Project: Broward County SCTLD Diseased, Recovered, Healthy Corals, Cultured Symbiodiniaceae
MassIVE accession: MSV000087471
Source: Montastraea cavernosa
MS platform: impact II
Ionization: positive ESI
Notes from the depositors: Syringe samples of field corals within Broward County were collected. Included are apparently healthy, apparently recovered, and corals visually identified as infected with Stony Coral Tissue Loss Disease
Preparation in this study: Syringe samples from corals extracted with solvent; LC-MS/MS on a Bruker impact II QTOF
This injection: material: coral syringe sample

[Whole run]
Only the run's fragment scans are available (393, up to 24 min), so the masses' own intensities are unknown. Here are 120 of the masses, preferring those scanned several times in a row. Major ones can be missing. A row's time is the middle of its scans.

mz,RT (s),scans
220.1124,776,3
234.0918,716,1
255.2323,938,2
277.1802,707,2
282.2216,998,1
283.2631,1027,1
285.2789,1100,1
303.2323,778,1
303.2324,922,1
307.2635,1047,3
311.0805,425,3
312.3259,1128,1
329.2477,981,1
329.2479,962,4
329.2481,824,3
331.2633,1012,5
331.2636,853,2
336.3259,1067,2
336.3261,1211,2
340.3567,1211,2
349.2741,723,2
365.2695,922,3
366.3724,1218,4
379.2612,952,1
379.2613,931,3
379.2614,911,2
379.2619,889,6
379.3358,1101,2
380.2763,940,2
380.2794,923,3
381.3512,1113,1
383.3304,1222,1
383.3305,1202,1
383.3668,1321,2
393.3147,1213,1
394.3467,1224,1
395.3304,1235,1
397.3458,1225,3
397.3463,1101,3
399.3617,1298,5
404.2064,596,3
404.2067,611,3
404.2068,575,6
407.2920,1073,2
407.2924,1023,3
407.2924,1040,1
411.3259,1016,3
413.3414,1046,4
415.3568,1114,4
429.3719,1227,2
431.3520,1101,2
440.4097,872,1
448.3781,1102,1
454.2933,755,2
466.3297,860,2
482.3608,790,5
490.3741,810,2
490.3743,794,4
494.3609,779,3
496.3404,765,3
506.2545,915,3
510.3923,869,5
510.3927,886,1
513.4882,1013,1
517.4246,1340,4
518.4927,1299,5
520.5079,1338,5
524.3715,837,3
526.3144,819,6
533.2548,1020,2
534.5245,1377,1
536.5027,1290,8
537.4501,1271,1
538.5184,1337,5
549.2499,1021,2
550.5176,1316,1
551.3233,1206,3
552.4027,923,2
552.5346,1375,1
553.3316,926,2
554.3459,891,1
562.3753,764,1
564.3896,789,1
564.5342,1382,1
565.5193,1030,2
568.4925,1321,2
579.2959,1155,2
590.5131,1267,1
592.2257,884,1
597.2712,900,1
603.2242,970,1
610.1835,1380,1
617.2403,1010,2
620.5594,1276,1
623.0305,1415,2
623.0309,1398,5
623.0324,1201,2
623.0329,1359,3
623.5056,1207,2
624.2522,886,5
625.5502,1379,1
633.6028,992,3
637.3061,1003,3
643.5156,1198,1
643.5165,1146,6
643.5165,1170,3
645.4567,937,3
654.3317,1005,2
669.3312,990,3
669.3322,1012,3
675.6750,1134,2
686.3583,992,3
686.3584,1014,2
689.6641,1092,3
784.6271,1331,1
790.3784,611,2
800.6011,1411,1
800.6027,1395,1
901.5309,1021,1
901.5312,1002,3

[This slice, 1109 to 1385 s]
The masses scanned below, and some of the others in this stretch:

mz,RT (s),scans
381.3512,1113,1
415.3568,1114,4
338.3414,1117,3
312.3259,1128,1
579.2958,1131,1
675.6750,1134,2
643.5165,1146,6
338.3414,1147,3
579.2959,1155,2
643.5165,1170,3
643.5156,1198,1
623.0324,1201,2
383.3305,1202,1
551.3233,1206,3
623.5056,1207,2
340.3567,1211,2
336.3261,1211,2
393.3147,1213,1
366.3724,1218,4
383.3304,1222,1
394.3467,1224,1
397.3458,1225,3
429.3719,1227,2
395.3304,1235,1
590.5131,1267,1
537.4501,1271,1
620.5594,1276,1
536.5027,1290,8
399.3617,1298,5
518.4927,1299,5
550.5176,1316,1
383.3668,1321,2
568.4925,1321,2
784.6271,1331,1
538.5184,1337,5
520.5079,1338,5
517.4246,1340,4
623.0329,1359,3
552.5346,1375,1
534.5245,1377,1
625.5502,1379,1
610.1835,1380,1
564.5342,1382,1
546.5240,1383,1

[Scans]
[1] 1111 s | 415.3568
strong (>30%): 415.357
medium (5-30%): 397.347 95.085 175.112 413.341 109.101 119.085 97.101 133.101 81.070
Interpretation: Ion C28H47O2+, likely [M+H]+ of C28H46O2; structure open. A better scan would help confirm this. (p = 0.76).
Assigned peaks: 81.070 C6H9+; 95.085 C7H11+; 97.101 C7H13+; 109.101 C8H13+; 119.085 C9H11+; 133.101 C10H13+; 175.112 C12H15O+; 397.347 C28H45O+ (H2O lost); 415.357 C28H47O2+ (precursor)
Chance of each structure for C28H46O2 [M+H]+: CC(C)C(C)CCC(C)C1CCC2C3C(C=O)=C4CC(O)CCC4(C)C3CCC12C (15%); 7-Ketocampesterol, CC(C)C(C)CCC(C)C1CCC2C3C(=O)C=C4CC(O)CCC4(C)C3CCC12C (11%); CC(C)CCCC(C)C1CCC2C3C(=O)C4CC45CC(O)CCC5(C)C3CCC12C (6%); CCC(CCCC1CCC2C3C(=O)C=C4CC(O)CCC4(C)C3CCC12C)C(C)C (5%); CC(C)C(C)CCC(C)C1CCC2C3CCC4CC(=O)CCC4(C)C3C(=O)CC12C (3%); not listed (60%)

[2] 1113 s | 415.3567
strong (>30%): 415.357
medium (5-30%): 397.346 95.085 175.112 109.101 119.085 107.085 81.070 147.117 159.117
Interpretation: Ion C28H47O2+, likely [M+H]+ of C28H46O2; structure open. (p = 0.81).
Assigned peaks: 81.070 C6H9+; 95.085 C7H11+; 107.085 C8H11+; 109.101 C8H13+; 119.085 C9H11+; 147.117 C11H15+; 159.117 C12H15+; 175.112 C12H15O+; 397.346 C28H45O+ (H2O lost); 415.357 C28H47O2+ (precursor)
Chance of each structure for C28H46O2 [M+H]+: 7-Ketocampesterol, CC(C)C(C)CCC(C)C1CCC2C3C(=O)C=C4CC(O)CCC4(C)C3CCC12C (12%); CC(C)C(C)CCC(C)C1CCC2C3C(C=O)=C4CC(O)CCC4(C)C3CCC12C (10%); 5a-Campestan-3,6-dion, CC(C)C(C)CCC(C)C1CCC2C3CC(=O)C4CC(=O)CCC4(C)C3CCC12C (4%); CCC(CCCC1CCC2C3C(=O)C=C4CC(O)CCC4(C)C3CCC12C)C(C)C (4%); CC(CCCC(C)(C)C)C1CCC2C3C(=O)C=C4CC(O)CCC4(C)C3CCC12C (3%); not listed (67%)

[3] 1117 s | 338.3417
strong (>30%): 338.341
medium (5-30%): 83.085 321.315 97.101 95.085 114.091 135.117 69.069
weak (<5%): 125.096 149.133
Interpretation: Tentatively the lipid FA 22:1 amide (C22H43NO, [M+H]+). (p = 0.53).
Assigned peaks: 69.069 C5H9+; 83.085 C6H11+; 95.085 C7H11+; 97.101 C7H13+; 114.091 C6H12NO+; 125.096 C8H13O+; 135.117 C10H15+; 149.133 C11H17+; 321.315 C22H41O+ (NH3 lost); 338.341 C22H44NO+ (precursor)

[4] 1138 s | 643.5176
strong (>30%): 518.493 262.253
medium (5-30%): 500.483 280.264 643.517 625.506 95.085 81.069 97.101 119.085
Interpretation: [M+H]+ of C36H71N2O5P; a weak lead is CCCCCCCCCC=CCCC=CC(O)C(COP(=O)(O)CCN)NC(=O)CCCCCCCCCCCCCCC or something close to it. (p = 0.58).
Assigned peaks: 81.069 C6H9+; 95.085 C7H11+; 97.101 C7H13+; 119.085 C9H11+; 262.253 C18H32N+; 280.264 C18H34NO+; 500.483 C34H62NO+; 518.493 C34H64NO2+; 625.506 C36H70N2O4P+ (H2O lost); 643.517 C36H72N2O5P+ (precursor)

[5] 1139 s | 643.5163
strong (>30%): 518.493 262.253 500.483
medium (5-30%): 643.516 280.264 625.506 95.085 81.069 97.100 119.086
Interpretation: [M+H]+ of C36H71N2O5P; a weak lead is CCCCCCCCCC=CCCC=CC(O)C(COP(=O)(O)CCN)NC(=O)CCCCCCCCCCCCCCC or something close to it. (p = 0.58).
Assigned peaks: 81.069 C6H9+; 95.085 C7H11+; 97.100 C7H13+; 119.086 C9H11+; 262.253 C18H32N+; 280.264 C18H34NO+; 500.483 C34H62NO+; 518.493 C34H64NO2+; 625.506 C36H70N2O4P+ (H2O lost); 643.516 C36H72N2O5P+ (precursor)

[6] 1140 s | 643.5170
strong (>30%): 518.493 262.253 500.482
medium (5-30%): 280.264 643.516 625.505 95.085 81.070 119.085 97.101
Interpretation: [M+H]+ of C36H71N2O5P; a weak lead is CCCCCCCCCC=CCCC=CC(O)C(COP(=O)(O)CCN)NC(=O)CCCCCCCCCCCCCCC or something close to it. (p = 0.58).
Assigned peaks: 81.070 C6H9+; 95.085 C7H11+; 97.101 C7H13+; 119.085 C9H11+; 262.253 C18H32N+; 280.264 C18H34NO+; 500.482 C34H62NO+; 518.493 C34H64NO2+; 625.505 C36H70N2O4P+ (H2O lost); 643.516 C36H72N2O5P+ (precursor)

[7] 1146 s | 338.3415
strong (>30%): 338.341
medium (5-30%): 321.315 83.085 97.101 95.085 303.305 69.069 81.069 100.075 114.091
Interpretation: Ion C22H44NO+, likely [M+H]+ of C22H43NO; structure open. (p = 0.95).
Assigned peaks: 69.069 C5H9+; 81.069 C6H9+; 83.085 C6H11+; 95.085 C7H11+; 97.101 C7H13+; 100.075 C5H10NO+; 114.091 C6H12NO+; 303.305 C22H39+ (H2O + NH3 lost); 321.315 C22H41O+ (NH3 lost); 338.341 C22H44NO+ (precursor)

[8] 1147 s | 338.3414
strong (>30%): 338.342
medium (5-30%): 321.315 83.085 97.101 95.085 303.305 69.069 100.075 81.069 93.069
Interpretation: Ion C22H44NO+, likely [M+H]+ of C22H43NO; structure open. (p = 0.95).
Assigned peaks: 69.069 C5H9+; 81.069 C6H9+; 83.085 C6H11+; 93.069 C7H9+; 95.085 C7H11+; 97.101 C7H13+; 100.075 C5H10NO+; 303.305 C22H39+ (H2O + NH3 lost); 321.315 C22H41O+ (NH3 lost); 338.342 C22H44NO+ (precursor)

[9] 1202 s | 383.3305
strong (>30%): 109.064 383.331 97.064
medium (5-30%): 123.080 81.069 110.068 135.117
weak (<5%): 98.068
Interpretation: Tentatively CC(C)=CCCC(C)C1CCC2C3CC=C4CC(=O)CCC4(C)C3CCC12C (C27H42O, [M+H]+). (p = 0.63). Class: Steroids and steroid derivatives.
Assigned peaks: 81.069 C6H9+; 97.064 C6H9O+; 109.064 C7H9O+; 123.080 C8H11O+; 135.117 C10H15+; 383.331 C27H43O+ (precursor)
Chance of each structure for C27H42O [M+H]+: CC(C)=CCCC(C)C1CCC2C3CC=C4CC(=O)CCC4(C)C3CCC12C (63%); not listed (37%)

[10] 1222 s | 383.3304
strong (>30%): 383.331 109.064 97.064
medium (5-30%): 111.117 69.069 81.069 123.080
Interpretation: Ion formula C27H43O+; adduct and structure open. (p = 1.00).
Assigned peaks: 69.069 C5H9+; 81.069 C6H9+; 97.064 C6H9O+; 109.064 C7H9O+; 111.117 C8H15+; 123.080 C8H11O+; 383.331 C27H43O+ (precursor)

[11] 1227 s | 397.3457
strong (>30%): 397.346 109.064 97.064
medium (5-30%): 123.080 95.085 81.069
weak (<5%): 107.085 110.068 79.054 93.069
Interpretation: Level 3: related to the [M+H]+ ion of Brassicasterol, CC(C)C(C)C=CC(C)C1CCC2C3CC=C4CC(O)CCC4(C)C3CCC12C, with -H2 (-2.0157 Da). (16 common, 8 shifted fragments) Formula C28H44O, [M+H]+. Likely change: two fewer hydrogens (one more ring or double bond). The formula is firmer than the structure.
Assigned peaks: 79.054 C6H7+; 81.069 C6H9+; 93.069 C7H9+; 95.085 C7H11+; 97.064 C6H9O+; 107.085 C8H11+; 109.064 C7H9O+; 123.080 C8H11O+; 397.346 C28H45O+ (precursor)

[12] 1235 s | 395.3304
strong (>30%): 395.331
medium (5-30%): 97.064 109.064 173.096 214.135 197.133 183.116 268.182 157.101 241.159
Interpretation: Ion formula C28H43O+; adduct and structure open. (p = 0.98).
Assigned peaks: 97.064 C6H9O+; 109.064 C7H9O+; 157.101 C12H13+; 173.096 C12H13O+; 183.116 C14H15+; 197.133 C15H17+; 214.135 C15H18O+•; 241.159 C17H21O+; 268.182 C19H24O+•; 395.331 C28H43O+ (precursor)

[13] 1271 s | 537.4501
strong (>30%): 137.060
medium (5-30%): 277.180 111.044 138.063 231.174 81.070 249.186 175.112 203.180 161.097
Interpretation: Best formula C33H60O5 as [M+H]+; not identified further.
Assigned peaks: 81.070 C6H9+; 111.044 C6H7O2+; 137.060 C8H9O2+; 161.097 C11H13O+; 175.112 C12H15O+; 203.180 C15H23+; 231.174 C16H23O+; 249.186 C16H25O2+; 277.180 C17H25O3+

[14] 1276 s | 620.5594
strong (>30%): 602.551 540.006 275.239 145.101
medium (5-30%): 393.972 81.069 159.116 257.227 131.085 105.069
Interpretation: Small ions: 159.116 C12H15+, 145.101 C11H13+, 131.085 C10H11+, 105.069 C8H9+, 81.069 C6H9+.

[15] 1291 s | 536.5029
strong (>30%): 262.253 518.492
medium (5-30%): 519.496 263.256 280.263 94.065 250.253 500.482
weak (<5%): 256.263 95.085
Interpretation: Ion C34H66NO3+, likely [M+H]+ of C34H65NO3; structure open. (p = 0.98).
Assigned peaks: 94.065 C6H8N+; 250.253 C17H32N+; 256.263 C16H34NO+; 262.253 C18H32N+; 280.263 C18H34NO+; 500.482 C34H62NO+ (2 H2O lost); 518.492 C34H64NO2+ (H2O lost)

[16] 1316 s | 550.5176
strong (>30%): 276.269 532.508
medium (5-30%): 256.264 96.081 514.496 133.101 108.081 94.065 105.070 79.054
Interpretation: Tentatively the lipid Cer 35:2;O2 (C35H67NO3, [M+H]+). (p = 0.51).
Assigned peaks: 79.054 C6H7+; 94.065 C6H8N+; 96.081 C6H10N+; 105.070 C8H9+; 108.081 C7H10N+; 133.101 C10H13+; 256.264 C16H34NO+; 276.269 C19H34N+; 514.496 C35H64NO+ (2 H2O lost); 532.508 C35H66NO2+ (H2O lost)

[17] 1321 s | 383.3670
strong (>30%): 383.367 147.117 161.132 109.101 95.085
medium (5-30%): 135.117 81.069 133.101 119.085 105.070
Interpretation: Ion formula C28H47+; adduct and structure open. (p = 1.00). Class: Steroids and steroid derivatives.
Assigned peaks: 81.069 C6H9+; 95.085 C7H11+; 105.070 C8H9+; 109.101 C8H13+; 119.085 C9H11+; 133.101 C10H13+; 135.117 C10H15+; 147.117 C11H15+; 161.132 C12H17+; 383.367 C28H47+ (precursor)

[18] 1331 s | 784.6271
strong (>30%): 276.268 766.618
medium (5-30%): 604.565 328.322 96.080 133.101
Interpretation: Ion C45H86NO9+, likely [M+H]+ of C45H85NO9; structure open. (p = 0.92).
Assigned peaks: 96.080 C6H10N+; 133.101 C10H13+; 276.268 C19H34N+; 328.322 C20H42NO2+; 604.565 C39H74NO3+; 766.618 C45H84NO8+ (H2O lost)

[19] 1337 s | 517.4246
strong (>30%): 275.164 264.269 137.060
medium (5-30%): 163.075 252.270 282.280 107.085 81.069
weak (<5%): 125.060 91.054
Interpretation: Small ions: 107.085 C8H11+, 81.069 C6H9+.

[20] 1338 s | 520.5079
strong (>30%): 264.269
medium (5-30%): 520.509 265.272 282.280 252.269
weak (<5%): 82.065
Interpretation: Ion formula C34H66NO2+; adduct and structure open. (p = 1.00).
Assigned peaks: 252.269 C17H34N+; 264.269 C18H34N+; 282.280 C18H36NO+; 520.509 C34H66NO2+ (precursor)

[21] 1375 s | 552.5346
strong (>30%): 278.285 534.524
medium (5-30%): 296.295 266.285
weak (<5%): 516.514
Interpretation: Ion C35H70NO3+, likely [M+H]+ of C35H69NO3; structure open. (p = 0.99). Class: Sphingolipids.
Assigned peaks: 266.285 C18H36N+; 278.285 C19H36N+; 296.295 C19H38NO+; 516.514 C35H66NO+ (2 H2O lost); 534.524 C35H68NO2+ (H2O lost)

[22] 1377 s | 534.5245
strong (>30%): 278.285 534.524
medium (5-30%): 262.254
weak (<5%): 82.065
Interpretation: Appears at about the same time as scan 21, and together they fit one molecule, C35H69NO3, as [M+H]+ there and [M+H-H2O]+ here. The ion is then C35H68NO2+.
Assigned peaks: 82.065 C5H8N+; 262.254 C18H32N+; 278.285 C19H36N+; 534.524 C35H68NO2+ (precursor)

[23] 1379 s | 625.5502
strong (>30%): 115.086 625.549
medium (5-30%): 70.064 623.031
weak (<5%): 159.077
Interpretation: [M+H]+ of C37H72N2O5; a weak lead is 5-amino-2-(9-decanoyloxydocosanoylamino)pentanoic acid, CCCCCCCCCCCCCC(CCCCCCCC(=O)NC(CCCN)C(=O)O)OC(=O)CCCCCCCCC or something close to it. (p = 0.52).
Assigned peaks: 70.064 C4H8N+; 115.086 C5H11N2O+; 625.549 C37H73N2O5+ (precursor)
Chance of each structure for C37H72N2O5 [M+H]+: 5-amino-2-(9-decanoyloxydocosanoylamino)pentanoic acid, CCCCCCCCCCCCCC(CCCCCCCC(=O)NC(CCCN)C(=O)O)OC(=O)CCCCCCCCC (33%); 5-amino-2-(7-docosanoyloxydecanoylamino)pentanoic acid, CCCCCCCCCCCCCCCCCCCCCC(=O)OC(CCC)CCCCCC(=O)NC(CCCN)C(=O)O (13%); 5-amino-2-(9-undecanoyloxyhenicosanoylamino)pentanoic acid, CCCCCCCCCCCCC(CCCCCCCC(=O)NC(CCCN)C(=O)O)OC(=O)CCCCCCCCCC (7%); 5-amino-2-(9-dodecanoyloxyicosanoylamino)pentanoic acid, CCCCCCCCCCCC(=O)OC(CCCCCCCCCCC)CCCCCCCC(=O)NC(CCCN)C(=O)O (6%); 5-amino-2-(9-tridecanoyloxynonadecanoylamino)pentanoic acid, CCCCCCCCCCCCC(=O)OC(CCCCCCCCCC)CCCCCCCC(=O)NC(CCCN)C(=O)O (4%); not listed (37%)

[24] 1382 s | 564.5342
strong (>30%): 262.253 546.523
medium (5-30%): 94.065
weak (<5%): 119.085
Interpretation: Tentatively the lipid Cer 36:2;O2 (C36H69NO3, [M+H]+). (p = 0.50).
Assigned peaks: 94.065 C6H8N+; 262.253 C18H32N+; 546.523 C36H68NO2+ (H2O lost)

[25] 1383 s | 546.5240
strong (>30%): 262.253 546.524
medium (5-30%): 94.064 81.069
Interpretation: Comes out with scan 24, and together they fit one molecule, C36H69NO3, as [M+H]+ there and [M+H-H2O]+ here. Tentatively the lipid Cer 36:2;O2 (C36H69NO3, [M+H-H2O]+). (p = 0.62).
Assigned peaks: 81.069 C6H9+; 94.064 C6H8N+; 262.253 C18H32N+; 546.524 C36H68NO2+ (precursor)

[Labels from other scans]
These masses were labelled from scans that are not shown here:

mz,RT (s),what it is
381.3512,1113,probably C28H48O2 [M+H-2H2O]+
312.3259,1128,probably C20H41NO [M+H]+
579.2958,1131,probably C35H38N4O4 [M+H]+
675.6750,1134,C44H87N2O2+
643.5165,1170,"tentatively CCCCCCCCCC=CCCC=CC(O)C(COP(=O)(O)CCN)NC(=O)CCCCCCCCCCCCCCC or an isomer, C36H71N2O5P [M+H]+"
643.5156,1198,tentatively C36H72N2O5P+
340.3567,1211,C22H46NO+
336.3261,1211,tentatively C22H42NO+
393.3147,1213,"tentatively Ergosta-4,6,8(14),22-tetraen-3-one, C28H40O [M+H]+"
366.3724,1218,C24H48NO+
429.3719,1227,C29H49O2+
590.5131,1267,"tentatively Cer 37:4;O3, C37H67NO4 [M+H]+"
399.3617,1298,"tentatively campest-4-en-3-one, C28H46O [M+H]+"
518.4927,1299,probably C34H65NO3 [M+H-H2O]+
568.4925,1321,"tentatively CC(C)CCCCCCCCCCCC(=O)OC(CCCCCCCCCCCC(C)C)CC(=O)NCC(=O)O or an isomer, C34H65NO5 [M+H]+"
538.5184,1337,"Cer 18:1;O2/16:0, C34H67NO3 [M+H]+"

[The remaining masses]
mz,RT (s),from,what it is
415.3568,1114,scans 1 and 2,probably C28H46O2 [M+H]+
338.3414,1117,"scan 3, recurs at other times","tentatively FA 22:1 amide, C22H43NO [M+H]+, usually a lab contaminant (perhaps background, or a peak's tail)"
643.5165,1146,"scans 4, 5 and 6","tentatively CCCCCCCCCC=CCCC=CC(O)C(COP(=O)(O)CCN)NC(=O)CCCCCCCCCCCCCCC or an isomer, C36H71N2O5P [M+H]+"
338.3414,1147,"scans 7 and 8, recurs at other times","probably C22H43NO [M+H]+ (perhaps background, or a peak's tail)"
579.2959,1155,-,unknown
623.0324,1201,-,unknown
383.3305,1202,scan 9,"tentatively CC(C)=CCCC(C)C1CCC2C3CC=C4CC(=O)CCC4(C)C3CCC12C, C27H42O [M+H]+"
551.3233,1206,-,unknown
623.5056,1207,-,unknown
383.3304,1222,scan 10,C27H43O+
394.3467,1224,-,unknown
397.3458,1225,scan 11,probably C28H44O [M+H]+
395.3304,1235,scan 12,C28H43O+
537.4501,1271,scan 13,probably C33H60O5 [M+H]+
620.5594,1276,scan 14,unknown
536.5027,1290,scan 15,probably C34H65NO3 [M+H]+
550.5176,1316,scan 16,"tentatively Cer 35:2;O2, C35H67NO3 [M+H]+"
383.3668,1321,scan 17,C28H47+
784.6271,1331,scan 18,probably C45H85NO9 [M+H]+
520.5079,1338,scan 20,C34H66NO2+
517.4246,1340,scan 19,unknown
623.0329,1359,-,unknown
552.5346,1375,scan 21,probably C35H69NO3 [M+H]+
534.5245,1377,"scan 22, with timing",probably [M+H-H2O]+ of the molecule that gives 552.5346 (C35H69NO3)
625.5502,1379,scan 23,"tentatively 5-amino-2-(9-decanoyloxydocosanoylamino)pentanoic acid or an isomer, C37H72N2O5 [M+H]+"
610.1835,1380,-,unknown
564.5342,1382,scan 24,"tentatively Cer 36:2;O2, C36H69NO3 [M+H]+"
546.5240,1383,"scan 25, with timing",probably [M+H-H2O]+ of the molecule that gives 564.5342 (tentatively Cer 36:2;O2)

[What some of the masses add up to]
- At 1375 s, 2 masses probably come from one molecule, C35H69NO3: 552.5346 [M+H]+ and 534.5245 [M+H-H2O]+.
- At 1382 s, 2 masses probably come from one molecule, tentatively Cer 36:2;O2 (C36H69NO3): 564.5342 [M+H]+ and 546.5240 [M+H-H2O]+.